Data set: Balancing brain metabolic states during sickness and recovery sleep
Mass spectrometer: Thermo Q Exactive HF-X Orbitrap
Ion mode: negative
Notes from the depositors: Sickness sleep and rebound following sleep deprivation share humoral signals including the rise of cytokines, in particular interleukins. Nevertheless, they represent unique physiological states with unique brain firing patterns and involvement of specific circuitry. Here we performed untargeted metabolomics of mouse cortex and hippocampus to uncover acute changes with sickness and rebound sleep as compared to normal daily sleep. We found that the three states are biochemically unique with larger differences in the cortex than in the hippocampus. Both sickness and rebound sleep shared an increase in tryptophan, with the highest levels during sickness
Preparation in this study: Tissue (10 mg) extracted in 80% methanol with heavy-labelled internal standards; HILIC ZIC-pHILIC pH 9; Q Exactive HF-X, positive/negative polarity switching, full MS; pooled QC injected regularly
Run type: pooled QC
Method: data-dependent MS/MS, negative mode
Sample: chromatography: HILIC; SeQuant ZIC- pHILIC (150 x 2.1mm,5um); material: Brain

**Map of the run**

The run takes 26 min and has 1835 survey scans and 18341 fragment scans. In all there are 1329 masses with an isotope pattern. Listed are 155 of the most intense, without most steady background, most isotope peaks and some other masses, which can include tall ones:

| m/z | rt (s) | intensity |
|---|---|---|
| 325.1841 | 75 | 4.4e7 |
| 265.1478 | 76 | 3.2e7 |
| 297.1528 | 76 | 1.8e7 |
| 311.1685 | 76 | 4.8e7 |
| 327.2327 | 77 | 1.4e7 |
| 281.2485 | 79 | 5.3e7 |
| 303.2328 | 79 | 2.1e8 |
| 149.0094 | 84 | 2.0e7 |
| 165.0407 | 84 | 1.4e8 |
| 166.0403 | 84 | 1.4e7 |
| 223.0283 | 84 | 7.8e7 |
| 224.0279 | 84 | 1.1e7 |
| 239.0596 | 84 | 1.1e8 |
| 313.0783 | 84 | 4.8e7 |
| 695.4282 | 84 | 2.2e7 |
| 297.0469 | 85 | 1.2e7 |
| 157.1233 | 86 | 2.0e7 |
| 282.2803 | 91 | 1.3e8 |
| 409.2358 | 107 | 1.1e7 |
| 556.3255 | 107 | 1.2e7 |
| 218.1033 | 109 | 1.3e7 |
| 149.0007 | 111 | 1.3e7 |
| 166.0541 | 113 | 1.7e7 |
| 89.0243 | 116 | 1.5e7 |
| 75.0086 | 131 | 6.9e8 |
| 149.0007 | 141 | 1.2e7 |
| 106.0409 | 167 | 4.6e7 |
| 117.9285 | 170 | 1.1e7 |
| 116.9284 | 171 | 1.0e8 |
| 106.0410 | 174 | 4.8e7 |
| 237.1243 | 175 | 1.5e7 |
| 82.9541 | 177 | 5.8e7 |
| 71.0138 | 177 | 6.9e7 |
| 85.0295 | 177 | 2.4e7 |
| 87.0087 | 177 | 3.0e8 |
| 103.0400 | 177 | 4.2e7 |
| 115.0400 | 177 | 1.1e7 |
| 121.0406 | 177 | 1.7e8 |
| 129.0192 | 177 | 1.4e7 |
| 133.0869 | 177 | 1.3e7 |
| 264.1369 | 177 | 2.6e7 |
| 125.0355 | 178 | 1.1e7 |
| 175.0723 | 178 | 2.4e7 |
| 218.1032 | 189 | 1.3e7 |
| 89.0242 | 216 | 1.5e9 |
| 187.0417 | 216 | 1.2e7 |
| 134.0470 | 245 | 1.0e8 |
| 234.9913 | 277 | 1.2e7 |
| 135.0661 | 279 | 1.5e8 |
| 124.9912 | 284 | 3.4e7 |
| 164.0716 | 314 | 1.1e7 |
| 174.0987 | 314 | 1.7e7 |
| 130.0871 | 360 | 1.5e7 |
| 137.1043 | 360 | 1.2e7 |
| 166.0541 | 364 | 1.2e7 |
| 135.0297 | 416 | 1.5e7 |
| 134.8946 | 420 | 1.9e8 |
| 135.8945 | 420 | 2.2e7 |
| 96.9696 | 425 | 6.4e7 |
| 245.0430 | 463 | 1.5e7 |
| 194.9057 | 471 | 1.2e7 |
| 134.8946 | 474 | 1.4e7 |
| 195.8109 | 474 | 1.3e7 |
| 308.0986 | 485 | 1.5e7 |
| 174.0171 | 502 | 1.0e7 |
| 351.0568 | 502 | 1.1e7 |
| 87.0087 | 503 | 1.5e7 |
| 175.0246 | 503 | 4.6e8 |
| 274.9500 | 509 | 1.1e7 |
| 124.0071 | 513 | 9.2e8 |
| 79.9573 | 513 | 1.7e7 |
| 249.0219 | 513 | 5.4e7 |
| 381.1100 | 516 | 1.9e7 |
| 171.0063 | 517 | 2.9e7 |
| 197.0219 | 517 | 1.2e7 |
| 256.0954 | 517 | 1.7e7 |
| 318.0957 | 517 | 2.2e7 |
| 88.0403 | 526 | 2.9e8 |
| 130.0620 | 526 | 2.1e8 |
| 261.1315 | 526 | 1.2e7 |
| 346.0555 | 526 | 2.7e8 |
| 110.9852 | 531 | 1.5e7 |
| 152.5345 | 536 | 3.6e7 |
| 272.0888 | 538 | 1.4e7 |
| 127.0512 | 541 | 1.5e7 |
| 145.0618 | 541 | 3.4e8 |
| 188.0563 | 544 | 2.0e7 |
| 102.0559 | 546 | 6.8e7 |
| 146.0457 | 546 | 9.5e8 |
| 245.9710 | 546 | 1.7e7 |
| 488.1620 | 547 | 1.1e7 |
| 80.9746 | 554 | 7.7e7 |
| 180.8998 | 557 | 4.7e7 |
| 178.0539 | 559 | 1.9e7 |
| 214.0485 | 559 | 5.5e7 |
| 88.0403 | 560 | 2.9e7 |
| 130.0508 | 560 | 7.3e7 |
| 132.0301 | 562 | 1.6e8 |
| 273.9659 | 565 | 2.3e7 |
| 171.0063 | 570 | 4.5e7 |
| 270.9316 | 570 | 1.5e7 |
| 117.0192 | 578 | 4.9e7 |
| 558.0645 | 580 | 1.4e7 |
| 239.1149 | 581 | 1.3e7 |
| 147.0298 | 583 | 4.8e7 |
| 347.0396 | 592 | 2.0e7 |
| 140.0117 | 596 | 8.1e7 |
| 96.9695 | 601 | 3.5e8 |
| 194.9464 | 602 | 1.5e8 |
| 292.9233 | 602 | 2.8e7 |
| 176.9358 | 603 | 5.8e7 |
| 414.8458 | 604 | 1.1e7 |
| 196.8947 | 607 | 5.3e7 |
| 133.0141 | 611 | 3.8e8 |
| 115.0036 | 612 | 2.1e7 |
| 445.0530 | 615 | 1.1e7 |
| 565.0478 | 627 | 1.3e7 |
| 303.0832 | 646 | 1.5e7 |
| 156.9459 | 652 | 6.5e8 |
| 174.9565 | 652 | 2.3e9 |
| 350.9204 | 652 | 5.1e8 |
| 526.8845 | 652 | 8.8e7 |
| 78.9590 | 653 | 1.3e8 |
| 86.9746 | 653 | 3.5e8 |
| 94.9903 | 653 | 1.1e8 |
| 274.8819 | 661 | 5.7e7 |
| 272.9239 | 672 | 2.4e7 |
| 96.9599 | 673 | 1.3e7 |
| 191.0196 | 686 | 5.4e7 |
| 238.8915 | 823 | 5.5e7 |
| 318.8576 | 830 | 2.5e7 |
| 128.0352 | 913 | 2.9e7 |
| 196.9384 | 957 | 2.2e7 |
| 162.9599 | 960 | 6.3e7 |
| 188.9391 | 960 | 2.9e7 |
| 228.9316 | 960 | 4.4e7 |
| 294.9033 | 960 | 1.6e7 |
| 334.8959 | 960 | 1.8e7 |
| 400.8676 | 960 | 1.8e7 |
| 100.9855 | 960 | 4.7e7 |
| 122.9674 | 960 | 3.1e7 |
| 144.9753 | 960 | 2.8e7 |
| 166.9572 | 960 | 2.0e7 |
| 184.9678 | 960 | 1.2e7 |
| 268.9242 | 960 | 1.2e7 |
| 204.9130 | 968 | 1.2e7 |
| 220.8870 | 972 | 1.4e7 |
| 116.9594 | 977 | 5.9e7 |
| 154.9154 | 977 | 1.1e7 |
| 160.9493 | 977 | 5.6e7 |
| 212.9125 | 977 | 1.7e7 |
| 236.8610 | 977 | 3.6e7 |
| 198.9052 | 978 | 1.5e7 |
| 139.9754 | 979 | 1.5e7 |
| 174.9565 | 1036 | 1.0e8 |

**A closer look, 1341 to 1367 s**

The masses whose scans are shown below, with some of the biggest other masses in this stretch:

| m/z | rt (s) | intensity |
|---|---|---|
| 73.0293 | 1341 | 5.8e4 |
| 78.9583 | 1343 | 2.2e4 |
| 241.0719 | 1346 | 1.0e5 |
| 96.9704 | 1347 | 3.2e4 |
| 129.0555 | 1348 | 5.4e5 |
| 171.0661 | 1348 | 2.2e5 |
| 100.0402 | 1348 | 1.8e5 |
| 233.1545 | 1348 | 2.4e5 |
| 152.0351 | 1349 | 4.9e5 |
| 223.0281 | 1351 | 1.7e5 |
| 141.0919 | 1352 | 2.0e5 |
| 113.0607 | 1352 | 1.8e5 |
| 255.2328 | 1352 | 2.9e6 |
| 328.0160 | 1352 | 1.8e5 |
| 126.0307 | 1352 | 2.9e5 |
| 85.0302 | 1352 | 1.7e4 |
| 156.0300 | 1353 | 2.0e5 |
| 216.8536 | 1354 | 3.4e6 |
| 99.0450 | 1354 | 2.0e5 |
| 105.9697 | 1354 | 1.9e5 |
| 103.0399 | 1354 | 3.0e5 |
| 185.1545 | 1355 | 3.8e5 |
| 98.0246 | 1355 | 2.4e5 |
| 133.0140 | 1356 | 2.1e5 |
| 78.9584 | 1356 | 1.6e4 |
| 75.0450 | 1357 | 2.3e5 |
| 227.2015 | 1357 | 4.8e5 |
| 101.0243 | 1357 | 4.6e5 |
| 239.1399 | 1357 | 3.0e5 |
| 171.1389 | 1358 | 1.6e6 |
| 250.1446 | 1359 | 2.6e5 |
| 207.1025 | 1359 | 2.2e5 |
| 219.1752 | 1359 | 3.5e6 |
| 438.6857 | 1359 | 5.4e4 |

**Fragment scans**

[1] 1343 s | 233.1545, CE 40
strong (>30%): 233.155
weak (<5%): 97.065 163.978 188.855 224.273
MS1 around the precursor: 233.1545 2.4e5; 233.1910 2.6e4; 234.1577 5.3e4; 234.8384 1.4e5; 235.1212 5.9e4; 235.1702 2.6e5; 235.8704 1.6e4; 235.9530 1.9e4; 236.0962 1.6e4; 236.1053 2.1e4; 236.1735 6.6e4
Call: Ion formula C15H21O2-; adduct and structure open.

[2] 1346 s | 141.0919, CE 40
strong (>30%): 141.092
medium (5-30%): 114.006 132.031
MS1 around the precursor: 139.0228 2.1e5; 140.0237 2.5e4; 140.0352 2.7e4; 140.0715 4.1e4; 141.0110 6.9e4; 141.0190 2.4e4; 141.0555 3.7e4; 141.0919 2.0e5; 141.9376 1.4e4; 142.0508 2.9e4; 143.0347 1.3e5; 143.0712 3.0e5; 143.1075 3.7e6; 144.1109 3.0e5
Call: Ion formula C8H13O2-; adduct and structure open. May be an in-source fragment.

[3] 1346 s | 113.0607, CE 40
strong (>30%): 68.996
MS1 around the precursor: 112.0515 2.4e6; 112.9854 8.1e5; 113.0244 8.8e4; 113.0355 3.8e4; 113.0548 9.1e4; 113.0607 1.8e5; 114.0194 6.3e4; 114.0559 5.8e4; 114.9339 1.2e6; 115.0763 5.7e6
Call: C6H9O2-; most likely C6H10O2 as [M-H]-. No structure assigned. Some main peaks are unassigned, so the spectrum may be mixed. The spectrum may be mixed.

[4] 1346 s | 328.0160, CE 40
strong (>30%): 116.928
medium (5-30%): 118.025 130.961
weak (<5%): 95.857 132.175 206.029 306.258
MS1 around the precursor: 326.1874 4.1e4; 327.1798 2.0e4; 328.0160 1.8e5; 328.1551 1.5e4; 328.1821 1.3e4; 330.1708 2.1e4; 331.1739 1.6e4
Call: Reads as inorganic or metal-containing ion.

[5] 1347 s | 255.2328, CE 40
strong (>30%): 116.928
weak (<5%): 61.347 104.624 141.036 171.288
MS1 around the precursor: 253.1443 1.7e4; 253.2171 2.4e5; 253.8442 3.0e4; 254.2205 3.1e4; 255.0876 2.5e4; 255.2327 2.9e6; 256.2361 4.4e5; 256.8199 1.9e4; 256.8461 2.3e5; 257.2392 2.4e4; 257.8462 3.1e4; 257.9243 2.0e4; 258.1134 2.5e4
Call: Ion formula C16H31O2-; adduct and structure open. This scan alone may not settle the call. Some main peaks are unassigned, so the spectrum may be mixed.

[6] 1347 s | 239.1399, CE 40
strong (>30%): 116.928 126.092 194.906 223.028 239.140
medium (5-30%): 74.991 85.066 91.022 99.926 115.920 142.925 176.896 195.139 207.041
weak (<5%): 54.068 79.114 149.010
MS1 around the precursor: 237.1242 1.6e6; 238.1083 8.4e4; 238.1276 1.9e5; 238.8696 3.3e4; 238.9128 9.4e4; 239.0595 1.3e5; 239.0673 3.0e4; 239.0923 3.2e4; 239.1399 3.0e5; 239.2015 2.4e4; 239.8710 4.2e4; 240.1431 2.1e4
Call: Fragments with one fitting formula: 126.092 C7H12NO-, 85.066 C5H9O-. The spectrum may be mixed.

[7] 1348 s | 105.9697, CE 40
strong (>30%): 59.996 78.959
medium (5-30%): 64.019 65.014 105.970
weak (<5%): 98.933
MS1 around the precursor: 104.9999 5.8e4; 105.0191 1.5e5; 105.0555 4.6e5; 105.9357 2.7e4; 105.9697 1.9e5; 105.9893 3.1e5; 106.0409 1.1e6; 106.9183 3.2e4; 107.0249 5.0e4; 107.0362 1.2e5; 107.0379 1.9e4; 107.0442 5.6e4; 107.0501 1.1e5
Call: Mass differences fit HCN to 78.959. The spectrum may be mixed.

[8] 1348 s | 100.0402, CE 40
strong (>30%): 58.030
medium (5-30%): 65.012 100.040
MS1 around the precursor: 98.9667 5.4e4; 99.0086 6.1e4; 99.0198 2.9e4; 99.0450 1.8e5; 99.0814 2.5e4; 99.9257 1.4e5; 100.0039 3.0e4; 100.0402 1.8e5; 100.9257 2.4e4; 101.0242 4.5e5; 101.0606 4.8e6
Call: C4H6NO2-; most likely C4H7NO2 as [M-H]-. No structure assigned. This scan alone may not settle the call. The spectrum may be mixed.
Annotated peaks: 100.040 C4H6NO2- (precursor); 58.030 C2H4NO- (C2H2O lost)
Possible structures for C4H7NO2 [M-H]- (probability): Diacetamide, CC(=O)NC(C)=O 31%; none of these 69%

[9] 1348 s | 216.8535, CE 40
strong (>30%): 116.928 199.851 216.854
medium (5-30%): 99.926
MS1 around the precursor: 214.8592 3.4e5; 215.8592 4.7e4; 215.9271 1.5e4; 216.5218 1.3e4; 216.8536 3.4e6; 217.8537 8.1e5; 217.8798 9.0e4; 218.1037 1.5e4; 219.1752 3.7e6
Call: Reads as inorganic or metal-containing ion.

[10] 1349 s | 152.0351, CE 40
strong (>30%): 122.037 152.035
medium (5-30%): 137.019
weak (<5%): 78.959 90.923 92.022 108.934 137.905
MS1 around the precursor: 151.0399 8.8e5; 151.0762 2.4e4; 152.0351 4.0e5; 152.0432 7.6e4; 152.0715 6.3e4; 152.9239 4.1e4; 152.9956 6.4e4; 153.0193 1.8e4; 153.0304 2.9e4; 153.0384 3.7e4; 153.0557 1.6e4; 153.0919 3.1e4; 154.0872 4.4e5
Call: C7H6NO3-; most likely C7H7NO3 as [M-H]-. No structure assigned.

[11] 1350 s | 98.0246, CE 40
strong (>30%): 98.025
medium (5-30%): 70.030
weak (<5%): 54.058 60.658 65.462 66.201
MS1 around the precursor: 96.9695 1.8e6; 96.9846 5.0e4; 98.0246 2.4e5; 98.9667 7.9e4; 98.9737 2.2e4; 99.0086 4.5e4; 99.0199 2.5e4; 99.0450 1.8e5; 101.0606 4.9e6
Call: Ion formula C4H4NO2-; adduct and structure open. This scan alone may not settle the call.

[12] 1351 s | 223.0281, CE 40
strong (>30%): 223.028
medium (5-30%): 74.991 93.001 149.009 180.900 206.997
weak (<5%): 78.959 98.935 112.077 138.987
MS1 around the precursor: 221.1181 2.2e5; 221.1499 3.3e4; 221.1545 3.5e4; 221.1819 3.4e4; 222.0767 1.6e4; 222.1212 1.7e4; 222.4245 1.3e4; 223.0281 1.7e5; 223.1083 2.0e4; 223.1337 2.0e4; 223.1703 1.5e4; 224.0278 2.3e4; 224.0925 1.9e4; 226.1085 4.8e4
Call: Candidate ion formulas, none certain: C7H11O6S- 0.74. Top candidate: [M-H]- of C7H12O6S. Assuming C7H11O6S-: assigned product ions: 206.997 C6H7O6S-, 149.009 C4H5O6-, 93.001 C2H5O2S-, 74.991 C2H3OS-.

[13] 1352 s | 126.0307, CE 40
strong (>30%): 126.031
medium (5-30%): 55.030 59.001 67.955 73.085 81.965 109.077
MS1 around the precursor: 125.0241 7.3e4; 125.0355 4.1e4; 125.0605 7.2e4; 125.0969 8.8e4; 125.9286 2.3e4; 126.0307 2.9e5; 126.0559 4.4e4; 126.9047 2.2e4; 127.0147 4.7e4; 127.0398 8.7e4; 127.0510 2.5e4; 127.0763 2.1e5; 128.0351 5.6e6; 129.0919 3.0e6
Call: C4H4N3O2-; most likely C4H5N3O2 as [M-H]-. No structure assigned.

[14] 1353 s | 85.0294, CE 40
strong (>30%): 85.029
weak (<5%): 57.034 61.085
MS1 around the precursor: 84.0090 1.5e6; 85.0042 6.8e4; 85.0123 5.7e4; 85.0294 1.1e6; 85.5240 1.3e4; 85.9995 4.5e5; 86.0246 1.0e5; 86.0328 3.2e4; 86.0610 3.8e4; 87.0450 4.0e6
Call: Ion formula C4H5O2-; adduct and structure open. Another ion of the same compound would help confirm this.
Annotated peaks: 85.029 C4H5O2- (precursor); 57.034 C3H5O- (CO lost)

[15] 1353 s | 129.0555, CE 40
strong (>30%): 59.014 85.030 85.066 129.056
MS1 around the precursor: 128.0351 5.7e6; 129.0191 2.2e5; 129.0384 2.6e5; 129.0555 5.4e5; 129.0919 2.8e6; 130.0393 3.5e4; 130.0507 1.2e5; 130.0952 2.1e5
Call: Ion formula C6H9O3-; adduct and structure open.
Annotated peaks: 129.056 C6H9O3- (precursor); 85.066 C5H9O- (CO2 lost); 85.030 C4H5O2- (C2H4O lost); 59.014 C2H3O2- (C4H6O lost)

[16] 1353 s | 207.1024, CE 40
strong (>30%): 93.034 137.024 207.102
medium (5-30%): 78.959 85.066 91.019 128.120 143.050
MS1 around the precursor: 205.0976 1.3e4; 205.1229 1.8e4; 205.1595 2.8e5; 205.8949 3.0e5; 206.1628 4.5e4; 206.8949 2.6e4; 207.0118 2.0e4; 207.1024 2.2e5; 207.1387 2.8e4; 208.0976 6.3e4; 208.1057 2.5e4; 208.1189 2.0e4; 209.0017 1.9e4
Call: C12H15O3-; most likely C12H16O3 as [M-H]-. No structure assigned.
Annotated peaks: 207.102 C12H15O3- (precursor); 143.050 C10H7O-; 137.024 C7H5O3- (C5H10 lost); 93.034 C6H5O- (C6H10O2 lost); 85.066 C5H9O- (C7H6O2 lost)
Possible structures for C12H16O3 [M-H]- (probability): Isoamyl salicylate, CC(C)CCOC(=O)c1ccccc1O 36%; Amyl salicylate, CCCCCOC(=O)c1ccccc1O 21%; 2-methylbutyl 2-hydroxybenzoate, CCC(C)COC(=O)c1ccccc1O 4%; none of these 39%

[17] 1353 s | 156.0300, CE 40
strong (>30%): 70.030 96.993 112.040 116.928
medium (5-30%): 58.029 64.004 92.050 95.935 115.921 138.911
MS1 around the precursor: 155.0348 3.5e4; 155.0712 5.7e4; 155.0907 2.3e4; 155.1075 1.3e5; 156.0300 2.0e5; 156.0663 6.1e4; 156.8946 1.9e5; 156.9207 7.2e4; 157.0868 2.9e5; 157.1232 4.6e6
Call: Ion formula C6H6NO4-; adduct and structure open.
Annotated peaks: 112.040 C5H6NO2- (CO2 lost); 96.993 C4HO3- (C2H5NO lost); 70.030 C3H4NO- (C3H2O3 lost); 58.029 C2H4NO- (C4H2O3 lost)

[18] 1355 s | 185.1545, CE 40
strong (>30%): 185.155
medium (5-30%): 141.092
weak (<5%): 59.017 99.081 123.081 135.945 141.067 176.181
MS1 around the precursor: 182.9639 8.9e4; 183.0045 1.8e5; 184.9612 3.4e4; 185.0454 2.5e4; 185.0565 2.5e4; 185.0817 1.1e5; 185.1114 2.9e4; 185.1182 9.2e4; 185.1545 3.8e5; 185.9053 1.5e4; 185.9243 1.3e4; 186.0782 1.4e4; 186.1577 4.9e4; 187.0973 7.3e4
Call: C11H21O2-; most likely C11H22O2 as [M-H]-. No structure assigned.
Annotated peaks: 185.155 C11H21O2- (precursor); 141.092 C8H13O2- (C3H8 lost); 123.081 C8H11O-; 99.081 C6H11O- (C5H10O lost)

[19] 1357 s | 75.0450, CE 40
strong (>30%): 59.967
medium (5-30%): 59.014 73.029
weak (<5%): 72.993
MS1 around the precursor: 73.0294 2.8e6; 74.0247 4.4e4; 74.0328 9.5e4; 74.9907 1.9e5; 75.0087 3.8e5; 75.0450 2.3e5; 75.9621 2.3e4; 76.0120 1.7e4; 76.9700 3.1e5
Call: C3H7O2-; most likely C3H8O2 as [M-H]-. No structure assigned. The spectrum may be mixed.

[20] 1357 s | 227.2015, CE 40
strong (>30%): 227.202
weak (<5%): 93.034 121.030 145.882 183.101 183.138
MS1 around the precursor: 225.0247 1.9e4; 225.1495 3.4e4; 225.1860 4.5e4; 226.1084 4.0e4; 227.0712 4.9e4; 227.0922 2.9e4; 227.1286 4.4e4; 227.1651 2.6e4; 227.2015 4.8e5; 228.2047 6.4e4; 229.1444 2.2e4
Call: C14H27O2-; most likely C14H28O2 as [M-H]-. No structure assigned.

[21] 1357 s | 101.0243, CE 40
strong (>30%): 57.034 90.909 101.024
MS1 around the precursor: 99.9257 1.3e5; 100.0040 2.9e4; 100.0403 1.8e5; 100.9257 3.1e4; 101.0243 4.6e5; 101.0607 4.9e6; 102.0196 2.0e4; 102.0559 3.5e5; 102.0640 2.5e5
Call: Ion formula C4H5O3-; adduct and structure open.
Annotated peaks: 101.024 C4H5O3- (precursor); 57.034 C3H5O- (CO2 lost)

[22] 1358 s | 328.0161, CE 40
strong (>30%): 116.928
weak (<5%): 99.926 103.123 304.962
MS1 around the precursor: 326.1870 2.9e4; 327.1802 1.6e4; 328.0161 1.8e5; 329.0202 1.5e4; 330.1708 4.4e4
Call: Reads as inorganic or metal-containing ion.

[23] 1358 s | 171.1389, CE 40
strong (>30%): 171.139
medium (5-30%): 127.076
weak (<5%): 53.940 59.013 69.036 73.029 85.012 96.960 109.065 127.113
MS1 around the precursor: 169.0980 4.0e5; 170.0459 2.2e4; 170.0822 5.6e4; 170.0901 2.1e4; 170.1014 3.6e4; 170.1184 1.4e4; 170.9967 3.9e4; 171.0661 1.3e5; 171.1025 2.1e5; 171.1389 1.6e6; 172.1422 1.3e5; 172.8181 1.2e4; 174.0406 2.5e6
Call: C10H19O2-; most likely C10H20O2 as [M-H]-. No structure assigned.
Annotated peaks: 171.139 C10H19O2- (precursor); 127.113 C8H15O- (C2H4O lost); 127.076 C7H11O2- (C3H8 lost); 109.065 C7H9O-; 73.029 C3H5O2- (C7H14 lost); 59.013 C2H3O2- (C8H16 lost)

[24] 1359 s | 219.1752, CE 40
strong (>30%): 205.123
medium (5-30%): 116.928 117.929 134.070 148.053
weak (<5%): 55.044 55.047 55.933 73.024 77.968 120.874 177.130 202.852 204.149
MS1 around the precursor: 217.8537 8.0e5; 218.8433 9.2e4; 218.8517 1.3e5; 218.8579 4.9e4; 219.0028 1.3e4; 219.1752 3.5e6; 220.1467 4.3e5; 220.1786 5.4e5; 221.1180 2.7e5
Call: Tentative composition C15H23O-. Some main peaks are unassigned, so the spectrum may be mixed.

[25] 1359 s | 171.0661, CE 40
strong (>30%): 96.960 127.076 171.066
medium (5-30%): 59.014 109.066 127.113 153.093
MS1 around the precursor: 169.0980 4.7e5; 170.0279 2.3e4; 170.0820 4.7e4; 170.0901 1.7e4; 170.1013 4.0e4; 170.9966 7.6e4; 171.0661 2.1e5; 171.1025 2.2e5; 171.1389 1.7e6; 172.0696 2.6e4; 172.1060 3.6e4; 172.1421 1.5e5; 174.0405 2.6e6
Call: Ion formula C8H11O4-; adduct and structure open.
Annotated peaks: 171.066 C8H11O4- (precursor); 127.076 C7H11O2- (CO2 lost); 109.066 C7H9O- (CH2O3 lost); 59.014 C2H3O2- (C6H8O2 lost)

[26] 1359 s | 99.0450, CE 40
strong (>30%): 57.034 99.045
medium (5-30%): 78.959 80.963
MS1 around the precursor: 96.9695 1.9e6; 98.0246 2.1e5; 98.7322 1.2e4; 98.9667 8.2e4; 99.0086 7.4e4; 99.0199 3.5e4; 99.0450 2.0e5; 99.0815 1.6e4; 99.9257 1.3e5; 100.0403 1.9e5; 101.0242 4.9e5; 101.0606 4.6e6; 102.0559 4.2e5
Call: C5H7O2-; most likely C5H8O2 as [M-H]-. No structure assigned. Likely class: Organooxygen compounds.
Annotated peaks: 99.045 C5H7O2- (precursor); 57.034 C3H5O- (C2H2O lost)

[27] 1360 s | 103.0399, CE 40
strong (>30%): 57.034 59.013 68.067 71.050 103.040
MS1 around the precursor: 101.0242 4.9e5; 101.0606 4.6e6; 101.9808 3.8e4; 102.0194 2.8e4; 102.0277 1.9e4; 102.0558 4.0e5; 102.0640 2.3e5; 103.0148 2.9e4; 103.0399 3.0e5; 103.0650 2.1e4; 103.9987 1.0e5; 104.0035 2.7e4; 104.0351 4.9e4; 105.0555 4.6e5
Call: Ion formula C4H7O3-; adduct and structure open.
Annotated peaks: 103.040 C4H7O3- (precursor); 59.013 C2H3O2- (C2H4O lost); 57.034 C3H5O- (CH2O2 lost)

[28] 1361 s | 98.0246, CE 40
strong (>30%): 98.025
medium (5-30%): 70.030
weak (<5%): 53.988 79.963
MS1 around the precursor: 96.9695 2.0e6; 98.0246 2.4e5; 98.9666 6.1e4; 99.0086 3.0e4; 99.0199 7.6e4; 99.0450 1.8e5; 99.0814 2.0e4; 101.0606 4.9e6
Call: Ion formula C4H4NO2-; adduct and structure open.
Annotated peaks: 98.025 C4H4NO2- (precursor); 70.030 C3H4NO- (CO lost)

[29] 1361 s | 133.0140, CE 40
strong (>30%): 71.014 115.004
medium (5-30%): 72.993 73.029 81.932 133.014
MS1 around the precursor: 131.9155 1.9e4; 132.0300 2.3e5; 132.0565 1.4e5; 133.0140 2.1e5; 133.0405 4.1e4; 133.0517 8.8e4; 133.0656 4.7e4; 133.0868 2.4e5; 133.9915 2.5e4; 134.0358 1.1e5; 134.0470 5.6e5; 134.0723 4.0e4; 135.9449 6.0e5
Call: Ion formula C4H5O5-; adduct and structure open.
Annotated peaks: 133.014 C4H5O5- (precursor); 115.004 C4H3O4- (H2O lost); 72.993 C2HO3- (C2H4O2 lost); 71.014 C3H3O2- (CH2O3 lost)

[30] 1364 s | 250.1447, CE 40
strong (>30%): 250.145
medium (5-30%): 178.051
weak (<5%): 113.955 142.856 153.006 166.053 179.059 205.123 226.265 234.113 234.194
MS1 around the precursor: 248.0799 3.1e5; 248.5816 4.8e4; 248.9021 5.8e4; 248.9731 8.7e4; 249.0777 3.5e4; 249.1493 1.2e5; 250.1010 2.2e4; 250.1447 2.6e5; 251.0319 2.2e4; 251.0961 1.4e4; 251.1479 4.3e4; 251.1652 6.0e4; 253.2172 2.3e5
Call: C14H20NO3-; most likely C14H21NO3 as [M-H]-. No structure assigned.
Annotated peaks: 250.145 C14H20NO3- (precursor); 234.113 C13H16NO3- (CH4 lost); 205.123 C13H17O2- (CH3NO lost); 179.059 C9H9NO3-•; 178.051 C9H8NO3- (C5H12 lost)

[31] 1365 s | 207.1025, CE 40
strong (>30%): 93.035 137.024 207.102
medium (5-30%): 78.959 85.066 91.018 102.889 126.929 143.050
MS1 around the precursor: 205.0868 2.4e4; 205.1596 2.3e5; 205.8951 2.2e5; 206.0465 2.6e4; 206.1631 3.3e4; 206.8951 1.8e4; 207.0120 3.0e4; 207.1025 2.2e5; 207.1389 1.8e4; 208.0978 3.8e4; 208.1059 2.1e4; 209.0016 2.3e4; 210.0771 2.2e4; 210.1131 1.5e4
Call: C12H15O3-; most likely C12H16O3 as [M-H]-. No structure assigned.
Annotated peaks: 207.102 C12H15O3- (precursor); 143.050 C10H7O-; 137.024 C7H5O3- (C5H10 lost); 93.035 C6H5O- (C6H10O2 lost); 85.066 C5H9O- (C7H6O2 lost)
Possible structures for C12H16O3 [M-H]- (probability): Isoamyl salicylate, CC(C)CCOC(=O)c1ccccc1O 36%; Amyl salicylate, CCCCCOC(=O)c1ccccc1O 21%; 2-methylbutyl 2-hydroxybenzoate, CCC(C)COC(=O)c1ccccc1O 4%; none of these 39%

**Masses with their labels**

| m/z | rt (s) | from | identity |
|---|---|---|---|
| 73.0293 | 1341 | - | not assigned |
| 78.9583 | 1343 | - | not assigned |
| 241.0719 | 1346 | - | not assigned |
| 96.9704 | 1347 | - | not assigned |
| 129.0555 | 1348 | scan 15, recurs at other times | C6H9O3- (perhaps background, or a peak's tail) |
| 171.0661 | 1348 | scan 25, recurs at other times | C8H11O4- (perhaps background, or a peak's tail) |
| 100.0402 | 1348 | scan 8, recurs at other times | probably C4H7NO2 [M-H]- (the spectrum may be mixed) (perhaps background, or a peak's tail) |
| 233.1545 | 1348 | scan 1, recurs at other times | probably C15H21O2- (perhaps background, or a peak's tail) |
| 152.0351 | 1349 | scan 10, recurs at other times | probably C7H7NO3 [M-H]- (perhaps background, or a peak's tail) |
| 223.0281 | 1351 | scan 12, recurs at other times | not assigned (perhaps background, or a peak's tail) |
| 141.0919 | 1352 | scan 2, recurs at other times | probably C8H13O2- (perhaps background, or a peak's tail) |
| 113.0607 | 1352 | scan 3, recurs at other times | probably C6H10O2 [M-H]- (the spectrum may be mixed) (perhaps background, or a peak's tail) |
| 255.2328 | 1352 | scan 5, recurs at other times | probably C16H31O2- (the spectrum may be mixed) (perhaps background, or a peak's tail) |
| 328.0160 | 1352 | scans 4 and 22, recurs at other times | probably an inorganic or metal-containing ion (perhaps background, or a peak's tail) |
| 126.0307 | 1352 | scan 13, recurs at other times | probably C4H5N3O2 [M-H]- (perhaps background, or a peak's tail) |
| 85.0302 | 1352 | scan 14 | probably C4H5O2- |
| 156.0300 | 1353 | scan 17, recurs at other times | C6H6NO4- (perhaps background, or a peak's tail) |
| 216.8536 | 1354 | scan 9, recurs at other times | probably an inorganic or metal-containing ion (perhaps background, or a peak's tail) |
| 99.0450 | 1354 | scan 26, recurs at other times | probably C5H8O2 [M-H]- (perhaps background, or a peak's tail) |
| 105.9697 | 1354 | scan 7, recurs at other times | not assigned (perhaps background, or a peak's tail) |
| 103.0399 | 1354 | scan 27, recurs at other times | C4H7O3- (perhaps background, or a peak's tail) |
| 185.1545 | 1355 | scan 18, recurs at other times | probably C11H22O2 [M-H]- (perhaps background, or a peak's tail) |
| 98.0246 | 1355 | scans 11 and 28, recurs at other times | probably C4H4NO2- (perhaps background, or a peak's tail) |
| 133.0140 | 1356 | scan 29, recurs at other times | C4H5O5- (perhaps background, or a peak's tail) |
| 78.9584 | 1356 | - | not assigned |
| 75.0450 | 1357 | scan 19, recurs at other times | probably C3H8O2 [M-H]- (the spectrum may be mixed) (perhaps background, or a peak's tail) |
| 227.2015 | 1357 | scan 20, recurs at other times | probably C14H28O2 [M-H]- (perhaps background, or a peak's tail) |
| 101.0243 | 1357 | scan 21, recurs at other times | C4H5O3- (perhaps background, or a peak's tail) |
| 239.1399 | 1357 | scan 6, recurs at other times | not assigned (perhaps background, or a peak's tail) |
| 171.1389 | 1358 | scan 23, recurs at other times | probably C10H20O2 [M-H]- (perhaps background, or a peak's tail) |
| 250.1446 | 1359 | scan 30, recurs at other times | probably C14H21NO3 [M-H]- (perhaps background, or a peak's tail) |
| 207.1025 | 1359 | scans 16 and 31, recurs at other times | probably C12H16O3 [M-H]- (perhaps background, or a peak's tail) |
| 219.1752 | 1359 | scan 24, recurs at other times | tentatively C15H23O- (the spectrum may be mixed) (perhaps background, or a peak's tail) |
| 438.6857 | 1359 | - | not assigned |